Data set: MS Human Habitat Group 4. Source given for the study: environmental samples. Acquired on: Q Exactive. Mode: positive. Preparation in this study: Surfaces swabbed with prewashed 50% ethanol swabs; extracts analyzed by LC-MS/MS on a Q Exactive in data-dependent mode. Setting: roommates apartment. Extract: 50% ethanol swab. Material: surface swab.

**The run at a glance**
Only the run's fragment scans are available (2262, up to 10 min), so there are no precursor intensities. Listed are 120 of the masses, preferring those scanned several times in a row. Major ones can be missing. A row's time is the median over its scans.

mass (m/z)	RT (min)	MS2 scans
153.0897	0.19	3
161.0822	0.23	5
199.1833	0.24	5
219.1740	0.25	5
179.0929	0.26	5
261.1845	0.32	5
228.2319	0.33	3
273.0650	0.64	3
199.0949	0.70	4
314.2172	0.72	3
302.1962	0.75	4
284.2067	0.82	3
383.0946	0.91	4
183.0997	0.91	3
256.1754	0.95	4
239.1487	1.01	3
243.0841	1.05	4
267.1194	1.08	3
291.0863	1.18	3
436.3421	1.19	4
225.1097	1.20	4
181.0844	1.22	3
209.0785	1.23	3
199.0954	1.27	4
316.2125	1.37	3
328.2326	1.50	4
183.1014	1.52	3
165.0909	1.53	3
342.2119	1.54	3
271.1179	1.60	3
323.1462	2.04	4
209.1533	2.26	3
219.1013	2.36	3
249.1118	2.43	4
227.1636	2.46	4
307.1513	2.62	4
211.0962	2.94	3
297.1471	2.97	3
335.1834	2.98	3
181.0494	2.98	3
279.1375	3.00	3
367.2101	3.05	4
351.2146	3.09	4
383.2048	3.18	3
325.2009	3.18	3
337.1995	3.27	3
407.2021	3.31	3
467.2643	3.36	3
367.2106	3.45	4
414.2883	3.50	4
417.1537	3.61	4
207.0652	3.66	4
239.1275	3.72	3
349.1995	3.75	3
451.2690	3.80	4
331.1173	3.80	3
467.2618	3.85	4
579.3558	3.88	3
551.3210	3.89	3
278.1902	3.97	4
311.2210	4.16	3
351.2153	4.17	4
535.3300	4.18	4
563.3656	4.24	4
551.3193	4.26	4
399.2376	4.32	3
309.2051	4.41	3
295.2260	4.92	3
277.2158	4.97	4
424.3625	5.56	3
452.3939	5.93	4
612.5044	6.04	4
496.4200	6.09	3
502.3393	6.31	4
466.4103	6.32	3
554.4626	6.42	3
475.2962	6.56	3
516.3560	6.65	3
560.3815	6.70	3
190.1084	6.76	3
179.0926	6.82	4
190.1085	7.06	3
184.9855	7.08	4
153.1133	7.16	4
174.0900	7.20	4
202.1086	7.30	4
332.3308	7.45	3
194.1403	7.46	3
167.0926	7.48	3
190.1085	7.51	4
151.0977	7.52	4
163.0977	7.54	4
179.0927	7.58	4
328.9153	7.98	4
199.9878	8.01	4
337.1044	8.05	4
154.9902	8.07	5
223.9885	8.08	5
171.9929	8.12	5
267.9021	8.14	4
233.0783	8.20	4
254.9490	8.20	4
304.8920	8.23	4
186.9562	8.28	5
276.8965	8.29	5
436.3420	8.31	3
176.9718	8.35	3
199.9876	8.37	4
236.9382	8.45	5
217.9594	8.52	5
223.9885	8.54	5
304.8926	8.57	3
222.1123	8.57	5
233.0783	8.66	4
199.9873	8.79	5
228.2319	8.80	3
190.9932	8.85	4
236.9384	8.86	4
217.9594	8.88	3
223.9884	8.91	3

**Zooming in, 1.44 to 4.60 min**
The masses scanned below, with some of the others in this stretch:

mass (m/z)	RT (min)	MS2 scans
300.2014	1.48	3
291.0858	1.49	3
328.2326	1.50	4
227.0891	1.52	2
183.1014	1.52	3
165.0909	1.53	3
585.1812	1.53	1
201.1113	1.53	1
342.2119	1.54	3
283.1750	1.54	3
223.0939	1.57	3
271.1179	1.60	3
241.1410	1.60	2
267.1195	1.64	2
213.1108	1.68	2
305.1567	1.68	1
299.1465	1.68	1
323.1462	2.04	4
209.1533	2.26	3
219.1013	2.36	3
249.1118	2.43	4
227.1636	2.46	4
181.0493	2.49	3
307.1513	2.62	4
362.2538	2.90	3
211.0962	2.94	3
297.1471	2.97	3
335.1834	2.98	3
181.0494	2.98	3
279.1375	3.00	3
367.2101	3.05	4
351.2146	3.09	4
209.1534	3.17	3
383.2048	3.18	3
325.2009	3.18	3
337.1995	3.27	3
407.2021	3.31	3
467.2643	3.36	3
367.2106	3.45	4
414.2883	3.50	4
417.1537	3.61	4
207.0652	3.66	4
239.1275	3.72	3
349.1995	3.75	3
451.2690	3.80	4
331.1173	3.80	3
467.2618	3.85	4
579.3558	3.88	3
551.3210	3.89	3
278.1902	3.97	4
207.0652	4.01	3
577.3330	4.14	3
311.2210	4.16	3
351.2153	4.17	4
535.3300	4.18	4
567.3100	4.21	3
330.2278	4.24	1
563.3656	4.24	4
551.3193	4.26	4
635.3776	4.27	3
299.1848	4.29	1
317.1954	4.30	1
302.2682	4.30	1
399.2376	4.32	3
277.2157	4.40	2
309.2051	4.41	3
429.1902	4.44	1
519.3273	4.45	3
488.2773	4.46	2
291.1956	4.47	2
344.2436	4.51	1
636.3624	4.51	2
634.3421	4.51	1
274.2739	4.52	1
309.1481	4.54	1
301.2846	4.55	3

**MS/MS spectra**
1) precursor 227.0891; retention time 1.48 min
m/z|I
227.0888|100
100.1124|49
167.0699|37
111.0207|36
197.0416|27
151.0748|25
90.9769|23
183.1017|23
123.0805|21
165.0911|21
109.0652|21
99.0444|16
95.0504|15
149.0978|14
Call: Ion formula probably C9H16NaO5+. Another ion of the same compound would help confirm this.

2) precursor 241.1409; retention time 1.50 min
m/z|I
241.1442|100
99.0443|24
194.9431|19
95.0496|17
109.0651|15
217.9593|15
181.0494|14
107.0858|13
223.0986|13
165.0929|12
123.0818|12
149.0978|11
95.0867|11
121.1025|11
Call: Unknown.

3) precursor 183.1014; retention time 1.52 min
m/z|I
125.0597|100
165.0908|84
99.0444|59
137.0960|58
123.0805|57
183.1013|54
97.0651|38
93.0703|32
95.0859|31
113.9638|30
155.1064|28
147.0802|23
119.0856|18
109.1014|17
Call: The ion is C10H15O3+. Confidence 1.00.
Assigned peaks: m/z 93.0703 C7H9+ loss of C3H6O3; m/z 95.0859 C7H11+ loss of C3H4O3; m/z 97.0651 C6H9O+ loss of C4H6O2; m/z 99.0444 C5H7O2+ loss of C5H8O; m/z 109.1014 C8H13+ loss of C2H2O3; m/z 119.0856 C9H11+ loss of CH2O2 + H2O; m/z 123.0805 C8H11O+ loss of C2H4O2; m/z 125.0597 C7H9O2+ loss of C3H6O; m/z 137.0960 C9H13O+ loss of CH2O2; m/z 147.0802 C10H11O+ loss of 2 H2O; m/z 155.1064 C9H15O2+ loss of CO; m/z 165.0908 C10H13O2+ loss of H2O; m/z 183.1013 C10H15O3+ precursor

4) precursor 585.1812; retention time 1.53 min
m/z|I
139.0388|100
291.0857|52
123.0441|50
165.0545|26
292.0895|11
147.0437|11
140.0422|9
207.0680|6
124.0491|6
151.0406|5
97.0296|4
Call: The ion is C26H33O15+. Confidence 1.00. Class: Flavonoids.
Assigned peaks: m/z 123.0441 C7H7O2+; m/z 139.0388 C7H7O3+; m/z 147.0437 C9H7O2+; m/z 165.0545 C9H9O3+; m/z 291.0857 C15H15O6+

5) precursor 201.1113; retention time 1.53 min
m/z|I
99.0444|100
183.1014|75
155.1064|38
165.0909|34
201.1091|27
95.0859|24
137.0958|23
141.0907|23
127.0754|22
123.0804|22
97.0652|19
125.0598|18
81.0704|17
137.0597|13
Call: C10H17O4+; most likely C10H16O4 as [M+H]+. No structure assigned. Confidence 0.90.
Candidates for C10H16O4 [M+H]+, with the chance of each: 6,9-dioxo-decanoic acid, CC(=O)CCC(=O)CCCCC(=O)O: 0.31; none of these: 0.69
Assigned peaks: m/z 81.0704 C6H9+ loss of C4H8O4; m/z 95.0859 C7H11+ loss of C3H6O4; m/z 97.0652 C6H9O+ loss of C4H8O3; m/z 99.0444 C5H7O2+ loss of C5H10O2; m/z 123.0804 C8H11O+ loss of C2H6O3; m/z 125.0598 C7H9O2+ loss of C3H8O2; m/z 127.0754 C7H11O2+ loss of C3H6O2; m/z 137.0597 C8H9O2+; m/z 137.0958 C9H13O+ loss of CH2O2 + H2O; m/z 141.0907 C8H13O2+ loss of C2H4O2; m/z 155.1064 C9H15O2+ loss of CH2O2; m/z 165.0909 C10H13O2+ loss of 2 H2O; m/z 183.1014 C10H15O3+ loss of H2O

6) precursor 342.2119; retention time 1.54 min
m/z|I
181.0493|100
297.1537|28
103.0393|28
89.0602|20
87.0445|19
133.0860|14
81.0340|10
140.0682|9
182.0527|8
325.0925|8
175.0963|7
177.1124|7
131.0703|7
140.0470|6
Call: Ion formula probably C14H32NO8+. Confidence 0.67.
Assigned peaks: m/z 81.0340 C5H5O+; m/z 87.0445 C4H7O2+; m/z 89.0602 C4H9O2+; m/z 103.0393 C4H7O3+; m/z 131.0703 C6H11O3+; m/z 175.0963 C8H15O4+; m/z 177.1124 C8H17O4+ loss of C6H15NO4; m/z 181.0493 C9H9O4+; m/z 297.1537 C12H25O8+ loss of C2H7N

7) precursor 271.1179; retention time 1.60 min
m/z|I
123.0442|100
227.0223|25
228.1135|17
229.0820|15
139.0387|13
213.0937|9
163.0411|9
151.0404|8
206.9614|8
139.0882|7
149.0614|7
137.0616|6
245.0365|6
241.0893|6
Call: Mass differences fit HNCO to 228.1135. Low-mass fragments fit 123.0442 C7H7O2+. Candidate ion formulas, none certain: C13H19O6+ 0.16.

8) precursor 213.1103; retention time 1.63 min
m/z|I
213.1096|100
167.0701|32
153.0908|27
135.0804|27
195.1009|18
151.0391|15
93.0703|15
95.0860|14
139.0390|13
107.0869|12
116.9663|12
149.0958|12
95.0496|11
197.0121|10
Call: Ion formula probably C9H18NaO4+. The call may need more than this one scan.

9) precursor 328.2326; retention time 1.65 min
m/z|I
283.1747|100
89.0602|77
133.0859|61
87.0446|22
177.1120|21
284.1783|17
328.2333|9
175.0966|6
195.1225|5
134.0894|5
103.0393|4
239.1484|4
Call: [M+NH4]+ of C14H30O7; best candidate, uncertain: CCOCCOCCOCCOCCOCCOCCO. Confidence 0.61. Class: Organooxygen compounds.
Candidates for C14H30O7 [M+NH4]+, with the chance of each: CCOCCOCCOCCOCCOCCOCCO: 0.61; none of these: 0.39
Assigned peaks: m/z 87.0446 C4H7O2+; m/z 89.0602 C4H9O2+; m/z 103.0393 C4H7O3+; m/z 175.0966 C8H15O4+; m/z 177.1120 C8H17O4+; m/z 195.1225 C8H19O5+ loss of C6H15NO2; m/z 239.1484 C10H23O6+ loss of C4H11NO; m/z 283.1747 C12H27O7+ loss of C2H7N; m/z 328.2333 C14H34NO7+ precursor

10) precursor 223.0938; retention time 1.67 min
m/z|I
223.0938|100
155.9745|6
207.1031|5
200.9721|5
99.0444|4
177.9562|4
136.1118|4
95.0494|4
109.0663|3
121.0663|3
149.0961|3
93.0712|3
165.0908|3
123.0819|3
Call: Elutes with scan 5, and the two masses fit one molecule, C10H16O4, as [M+H]+ there and [M+Na]+ here. The ion is then C10H16NaO4+.

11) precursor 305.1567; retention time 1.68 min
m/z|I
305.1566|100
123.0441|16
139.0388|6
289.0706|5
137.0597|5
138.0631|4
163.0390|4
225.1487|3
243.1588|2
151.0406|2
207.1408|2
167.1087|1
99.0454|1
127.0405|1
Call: [M+Na]+ of C12H26O7; best candidate, uncertain: Hexaethylene glycol, OCCOCCOCCOCCOCCOCCO. Another ion of the same compound would help confirm this. Confidence 0.53.
Assigned peaks: m/z 123.0441 C7H7O2+; m/z 137.0597 C8H9O2+; m/z 139.0388 C7H7O3+; m/z 305.1566 C12H26NaO7+ precursor

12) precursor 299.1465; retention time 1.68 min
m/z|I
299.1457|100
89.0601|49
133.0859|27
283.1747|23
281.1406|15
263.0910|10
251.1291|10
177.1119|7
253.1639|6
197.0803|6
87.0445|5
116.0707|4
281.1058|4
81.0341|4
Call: Low-mass fragments fit 116.0707 C5H10NO2+, 89.0601 C4H9O2+, 87.0445 C4H7O2+, 81.0341 C5H5O+. Possible markers: 89.0601 (polyethylene glycol unit).

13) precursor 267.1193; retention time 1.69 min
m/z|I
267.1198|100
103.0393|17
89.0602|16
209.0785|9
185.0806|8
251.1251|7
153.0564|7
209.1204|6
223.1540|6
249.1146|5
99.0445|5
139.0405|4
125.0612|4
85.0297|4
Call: Ion formula probably C12H20NaO5+. This scan alone may not settle the call.

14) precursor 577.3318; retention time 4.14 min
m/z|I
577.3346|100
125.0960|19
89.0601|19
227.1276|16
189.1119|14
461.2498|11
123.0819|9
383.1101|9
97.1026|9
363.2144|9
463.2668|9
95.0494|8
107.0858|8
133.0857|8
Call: Ion formula probably C30H50NaO9+. The call may need more than this one scan.

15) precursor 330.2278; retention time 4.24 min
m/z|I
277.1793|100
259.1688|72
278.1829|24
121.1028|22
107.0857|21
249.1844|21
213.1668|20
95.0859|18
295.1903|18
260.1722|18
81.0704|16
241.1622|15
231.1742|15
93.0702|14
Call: C17H32NO5+; most likely C17H28O5 as [M+NH4]+. No structure assigned. Confidence 0.88.
Assigned peaks: m/z 81.0704 C6H9+; m/z 93.0702 C7H9+; m/z 95.0859 C7H11+; m/z 107.0857 C8H11+; m/z 231.1742 C16H23O+; m/z 249.1844 C16H25O2+; m/z 259.1688 C17H23O2+; m/z 277.1793 C17H25O3+ loss of 2 H2O + NH3; m/z 295.1903 C17H27O4+ loss of H2O + NH3

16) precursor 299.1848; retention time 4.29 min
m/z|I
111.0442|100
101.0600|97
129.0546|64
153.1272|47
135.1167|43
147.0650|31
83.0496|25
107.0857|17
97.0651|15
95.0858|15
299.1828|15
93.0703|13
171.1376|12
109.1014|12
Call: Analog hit: 6,15-diketo-13,14-dihydroprostaglandinf1alpha | CCCCCC(=O)CCC1C(O)CC(O)C1CC(=O)CCCCC(=O)O | [M+H-H2O]+ | delta -54.0470 | -C4H6. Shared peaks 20, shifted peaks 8. Ion formula C16H27O5+. The link is tentative.
Assigned peaks: m/z 83.0496 C5H7O+; m/z 93.0703 C7H9+; m/z 95.0858 C7H11+; m/z 101.0600 C5H9O2+ loss of C11H18O3; m/z 107.0857 C8H11+ loss of C8H16O5; m/z 109.1014 C8H13+ loss of C8H14O5; m/z 111.0442 C6H7O2+ loss of C10H20O3; m/z 129.0546 C6H9O3+ loss of C10H18O2; m/z 135.1167 C10H15+ loss of C6H12O5; m/z 147.0650 C6H11O4+ loss of C10H16O; m/z 153.1272 C10H17O+ loss of C6H10O4; m/z 299.1828 C16H27O5+ precursor

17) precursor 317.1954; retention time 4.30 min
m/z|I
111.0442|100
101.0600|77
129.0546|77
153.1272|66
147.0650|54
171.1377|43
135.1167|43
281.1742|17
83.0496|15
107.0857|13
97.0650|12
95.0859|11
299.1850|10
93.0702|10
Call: C16H29O6+; most likely C16H28O6 as [M+H]+. No structure assigned. Confidence 0.97.
Assigned peaks: m/z 83.0496 C5H7O+; m/z 93.0702 C7H9+; m/z 95.0859 C7H11+; m/z 97.0650 C6H9O+; m/z 101.0600 C5H9O2+; m/z 107.0857 C8H11+; m/z 111.0442 C6H7O2+; m/z 129.0546 C6H9O3+ loss of C10H20O3; m/z 135.1167 C10H15+ loss of C6H14O6; m/z 147.0650 C6H11O4+ loss of C10H18O2; m/z 153.1272 C10H17O+ loss of C6H12O5; m/z 171.1377 C10H19O2+ loss of C6H10O4; m/z 281.1742 C16H25O4+ loss of 2 H2O; m/z 299.1850 C16H27O5+ loss of H2O

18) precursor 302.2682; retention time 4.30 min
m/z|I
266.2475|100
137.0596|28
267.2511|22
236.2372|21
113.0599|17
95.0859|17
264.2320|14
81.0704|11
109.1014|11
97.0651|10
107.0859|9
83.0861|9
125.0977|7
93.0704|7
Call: C17H36NO3+; most likely C17H35NO3 as [M+H]+. No structure assigned. Confidence 0.95.
Assigned peaks: m/z 81.0704 C6H9+; m/z 83.0861 C6H11+; m/z 93.0704 C7H9+; m/z 95.0859 C7H11+; m/z 97.0651 C6H9O+; m/z 107.0859 C8H11+; m/z 109.1014 C8H13+; m/z 113.0599 C6H9O2+; m/z 236.2372 C16H30N+; m/z 266.2475 C17H32NO+ loss of 2 H2O

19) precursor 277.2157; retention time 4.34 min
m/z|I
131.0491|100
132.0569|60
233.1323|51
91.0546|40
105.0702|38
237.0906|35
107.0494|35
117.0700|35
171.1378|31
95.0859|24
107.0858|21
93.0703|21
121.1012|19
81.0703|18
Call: The ion is C18H29O2+. Confidence 1.00.
Assigned peaks: m/z 81.0703 C6H9+ loss of C12H20O2; m/z 91.0546 C7H7+ loss of C11H22O2; m/z 93.0703 C7H9+ loss of C11H20O2; m/z 95.0859 C7H11+ loss of C11H18O2; m/z 105.0702 C8H9+ loss of C10H20O2; m/z 107.0494 C7H7O+ loss of C11H22O; m/z 107.0858 C8H11+ loss of C10H18O2; m/z 117.0700 C9H9+ loss of C9H20O2; m/z 121.1012 C9H13+ loss of C9H16O2; m/z 131.0491 C9H7O+; m/z 132.0569 C9H8O+•; m/z 171.1378 C10H19O2+ loss of C8H10

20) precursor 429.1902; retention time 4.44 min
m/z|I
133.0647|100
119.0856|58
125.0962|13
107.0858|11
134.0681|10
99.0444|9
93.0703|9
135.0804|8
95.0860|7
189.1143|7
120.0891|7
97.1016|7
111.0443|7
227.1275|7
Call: The ion is C24H29O7+. Confidence 0.93.
Assigned peaks: m/z 93.0703 C7H9+; m/z 95.0860 C7H11+; m/z 97.1016 C7H13+; m/z 99.0444 C5H7O2+; m/z 107.0858 C8H11+; m/z 111.0443 C6H7O2+; m/z 119.0856 C9H11+; m/z 125.0962 C8H13O+; m/z 133.0647 C9H9O+; m/z 135.0804 C9H11O+; m/z 227.1275 C12H19O4+

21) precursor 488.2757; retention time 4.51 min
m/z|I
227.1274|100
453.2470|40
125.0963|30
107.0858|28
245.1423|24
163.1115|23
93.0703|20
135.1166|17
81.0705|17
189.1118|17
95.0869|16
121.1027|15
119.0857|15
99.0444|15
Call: Low-mass fragments fit 135.1166 C10H15+, 125.0963 C8H13O+, 119.0857 C9H11+, 107.0858 C8H11+, 99.0444 C5H7O2+, 93.0703 C7H9+, 81.0705 C6H9+.

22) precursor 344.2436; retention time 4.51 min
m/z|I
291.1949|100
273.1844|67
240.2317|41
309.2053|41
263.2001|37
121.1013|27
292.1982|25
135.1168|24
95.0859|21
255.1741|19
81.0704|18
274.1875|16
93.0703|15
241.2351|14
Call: The ion is C18H34NO5+. Confidence 0.99.
Assigned peaks: m/z 81.0704 C6H9+; m/z 93.0703 C7H9+; m/z 95.0859 C7H11+; m/z 121.1013 C9H13+; m/z 135.1168 C10H15+; m/z 240.2317 C15H30NO+ loss of C3H4O4; m/z 255.1741 C18H23O+; m/z 263.2001 C17H27O2+; m/z 273.1844 C18H25O2+; m/z 291.1949 C18H27O3+ loss of 2 H2O + NH3; m/z 309.2053 C18H29O4+ loss of H2O + NH3

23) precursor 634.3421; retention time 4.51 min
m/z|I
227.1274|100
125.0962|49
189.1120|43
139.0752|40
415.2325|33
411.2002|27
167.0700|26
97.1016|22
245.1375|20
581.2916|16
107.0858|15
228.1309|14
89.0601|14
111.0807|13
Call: Ion formula probably C30H52NO13+. Confidence 0.69.
Assigned peaks: m/z 89.0601 C4H9O2+; m/z 97.1016 C7H13+; m/z 107.0858 C8H11+; m/z 111.0807 C7H11O+; m/z 125.0962 C8H13O+; m/z 139.0752 C8H11O2+; m/z 167.0700 C9H11O3+; m/z 189.1120 C9H17O4+; m/z 227.1274 C12H19O4+; m/z 415.2325 C21H35O8+

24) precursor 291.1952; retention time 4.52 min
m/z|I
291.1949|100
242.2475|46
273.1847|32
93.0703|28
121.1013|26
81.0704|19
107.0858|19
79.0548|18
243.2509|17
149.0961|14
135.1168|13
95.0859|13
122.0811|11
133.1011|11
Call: The ion is C18H27O3+. Confidence 1.00.
Assigned peaks: m/z 79.0548 C6H7+; m/z 81.0704 C6H9+; m/z 93.0703 C7H9+ loss of C11H18O3; m/z 95.0859 C7H11+ loss of C11H16O3; m/z 107.0858 C8H11+ loss of C10H16O3; m/z 121.1013 C9H13+ loss of C9H14O3; m/z 135.1168 C10H15+ loss of C8H12O3; m/z 149.0961 C10H13O+ loss of C8H14O2; m/z 273.1847 C18H25O2+ loss of H2O; m/z 291.1949 C18H27O3+ precursor

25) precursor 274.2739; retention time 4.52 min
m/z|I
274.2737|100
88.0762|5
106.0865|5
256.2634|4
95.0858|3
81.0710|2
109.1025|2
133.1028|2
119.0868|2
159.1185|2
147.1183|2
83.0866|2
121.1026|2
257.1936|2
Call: The ion is C16H36NO2+.

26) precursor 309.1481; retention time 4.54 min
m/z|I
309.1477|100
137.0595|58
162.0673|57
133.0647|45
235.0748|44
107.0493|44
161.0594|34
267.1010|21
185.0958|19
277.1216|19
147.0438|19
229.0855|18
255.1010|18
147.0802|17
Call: The ion is C20H21O3+. Confidence 0.98.
Assigned peaks: m/z 107.0493 C7H7O+; m/z 133.0647 C9H9O+ loss of C11H12O2; m/z 137.0595 C8H9O2+ loss of C12H12O; m/z 147.0438 C9H7O2+ loss of C11H14O; m/z 147.0802 C10H11O+ loss of C10H10O2; m/z 161.0594 C10H9O2+ loss of C10H12O; m/z 162.0673 C10H10O2+•; m/z 185.0958 C13H13O+ loss of C7H8O2; m/z 229.0855 C14H13O3+ loss of C6H8; m/z 235.0748 C16H11O2+ loss of C4H10O; m/z 255.1010 C16H15O3+ loss of C4H6; m/z 267.1010 C17H15O3+ loss of C3H6; m/z 277.1216 C19H17O2+ loss of CH4O; m/z 309.1477 C20H21O3+ precursor

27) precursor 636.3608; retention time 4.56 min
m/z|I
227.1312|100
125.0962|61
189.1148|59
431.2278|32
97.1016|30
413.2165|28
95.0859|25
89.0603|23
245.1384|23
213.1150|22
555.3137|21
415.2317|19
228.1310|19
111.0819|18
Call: The ion is C30H54NO13+. Confidence 0.98.
Assigned peaks: m/z 89.0603 C4H9O2+; m/z 95.0859 C7H11+; m/z 97.1016 C7H13+; m/z 125.0962 C8H13O+; m/z 189.1148 C12H15NO+•; m/z 213.1150 C14H15NO+•; m/z 227.1312 C15H17NO+•; m/z 245.1384 C12H21O5+; m/z 413.2165 C21H33O8+; m/z 415.2317 C21H35O8+; m/z 431.2278 C21H35O9+

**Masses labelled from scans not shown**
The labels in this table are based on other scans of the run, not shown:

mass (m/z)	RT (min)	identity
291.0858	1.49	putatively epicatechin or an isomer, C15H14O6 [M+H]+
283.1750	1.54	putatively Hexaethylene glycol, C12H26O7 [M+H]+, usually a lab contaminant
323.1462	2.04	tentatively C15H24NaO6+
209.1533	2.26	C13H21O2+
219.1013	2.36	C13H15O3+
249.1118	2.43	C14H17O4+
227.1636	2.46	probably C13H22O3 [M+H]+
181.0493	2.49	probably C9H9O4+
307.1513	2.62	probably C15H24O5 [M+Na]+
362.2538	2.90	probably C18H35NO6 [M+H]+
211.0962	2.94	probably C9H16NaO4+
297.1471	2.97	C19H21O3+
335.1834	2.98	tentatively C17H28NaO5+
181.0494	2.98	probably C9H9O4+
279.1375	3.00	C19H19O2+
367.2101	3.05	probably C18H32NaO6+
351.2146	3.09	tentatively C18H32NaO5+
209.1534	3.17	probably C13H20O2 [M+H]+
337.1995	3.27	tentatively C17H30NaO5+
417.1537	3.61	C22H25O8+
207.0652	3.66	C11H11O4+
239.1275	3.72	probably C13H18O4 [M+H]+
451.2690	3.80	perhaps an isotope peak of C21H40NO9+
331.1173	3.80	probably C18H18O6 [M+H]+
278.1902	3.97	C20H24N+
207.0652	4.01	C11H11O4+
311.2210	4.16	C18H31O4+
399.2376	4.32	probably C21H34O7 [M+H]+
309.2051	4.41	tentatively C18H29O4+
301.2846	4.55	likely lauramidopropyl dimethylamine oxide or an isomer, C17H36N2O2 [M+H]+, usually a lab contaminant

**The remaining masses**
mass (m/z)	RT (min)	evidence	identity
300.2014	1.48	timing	probably [M+NH4]+ of the molecule that gives 283.1750 (putatively Hexaethylene glycol), usually a lab contaminant
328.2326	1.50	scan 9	tentatively CCOCCOCCOCCOCCOCCOCCO, C14H30O7 [M+NH4]+, usually a lab contaminant
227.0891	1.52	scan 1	tentatively C9H16NaO5+
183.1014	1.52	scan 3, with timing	probably [M+H-H2O]+ of the molecule that gives 201.1113 (C10H16O4)
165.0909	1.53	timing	probably [M+H-2H2O]+ of the molecule that gives 201.1113 (C10H16O4)
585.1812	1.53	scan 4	C26H33O15+
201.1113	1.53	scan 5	probably C10H16O4 [M+H]+
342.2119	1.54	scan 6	tentatively C14H32NO8+
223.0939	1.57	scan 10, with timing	probably [M+Na]+ of the molecule that gives 201.1113 (C10H16O4)
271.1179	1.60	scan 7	unknown
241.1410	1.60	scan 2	unknown
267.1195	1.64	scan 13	tentatively C12H20NaO5+
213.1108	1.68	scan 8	tentatively C9H18NaO4+
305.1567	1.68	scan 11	tentatively Hexaethylene glycol, C12H26O7 [M+Na]+, usually a lab contaminant
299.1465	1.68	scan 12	unknown
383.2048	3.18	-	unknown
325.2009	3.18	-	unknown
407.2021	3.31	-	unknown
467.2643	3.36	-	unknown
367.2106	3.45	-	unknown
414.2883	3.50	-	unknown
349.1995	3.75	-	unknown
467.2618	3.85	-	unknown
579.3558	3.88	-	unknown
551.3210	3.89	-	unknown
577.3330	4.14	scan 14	tentatively C30H50NaO9+
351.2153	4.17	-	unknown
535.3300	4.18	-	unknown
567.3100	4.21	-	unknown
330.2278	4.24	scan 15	probably C17H28O5 [M+NH4]+
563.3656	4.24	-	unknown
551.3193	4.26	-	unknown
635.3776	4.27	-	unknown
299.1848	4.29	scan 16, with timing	probably [M+H-H2O]+ of the molecule that gives 317.1954 (C16H28O6)
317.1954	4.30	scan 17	probably C16H28O6 [M+H]+
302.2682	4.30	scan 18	probably C17H35NO3 [M+H]+
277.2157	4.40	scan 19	C18H29O2+
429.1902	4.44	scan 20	C24H29O7+
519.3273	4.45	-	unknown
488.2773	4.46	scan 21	unknown
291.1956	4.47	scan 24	C18H27O3+
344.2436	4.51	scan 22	C18H34NO5+
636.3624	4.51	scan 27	C30H54NO13+
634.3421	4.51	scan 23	tentatively C30H52NO13+
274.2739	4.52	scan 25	probably C16H36NO2+
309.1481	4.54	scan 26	C20H21O3+

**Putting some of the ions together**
- At 1.53 min, 4 masses probably come from one molecule, C10H16O4: 201.1113 [M+H]+, 223.0939 [M+Na]+, 183.1014 [M+H-H2O]+ and 165.0909 [M+H-2H2O]+.
- At 1.54 min, 2 masses probably come from one molecule, putatively Hexaethylene glycol (C12H26O7), usually a lab contaminant: 283.1750 [M+H]+ and 300.2014 [M+NH4]+.
- At 4.30 min, 2 masses probably come from one molecule, C16H28O6: 317.1954 [M+H]+ and 299.1848 [M+H-H2O]+.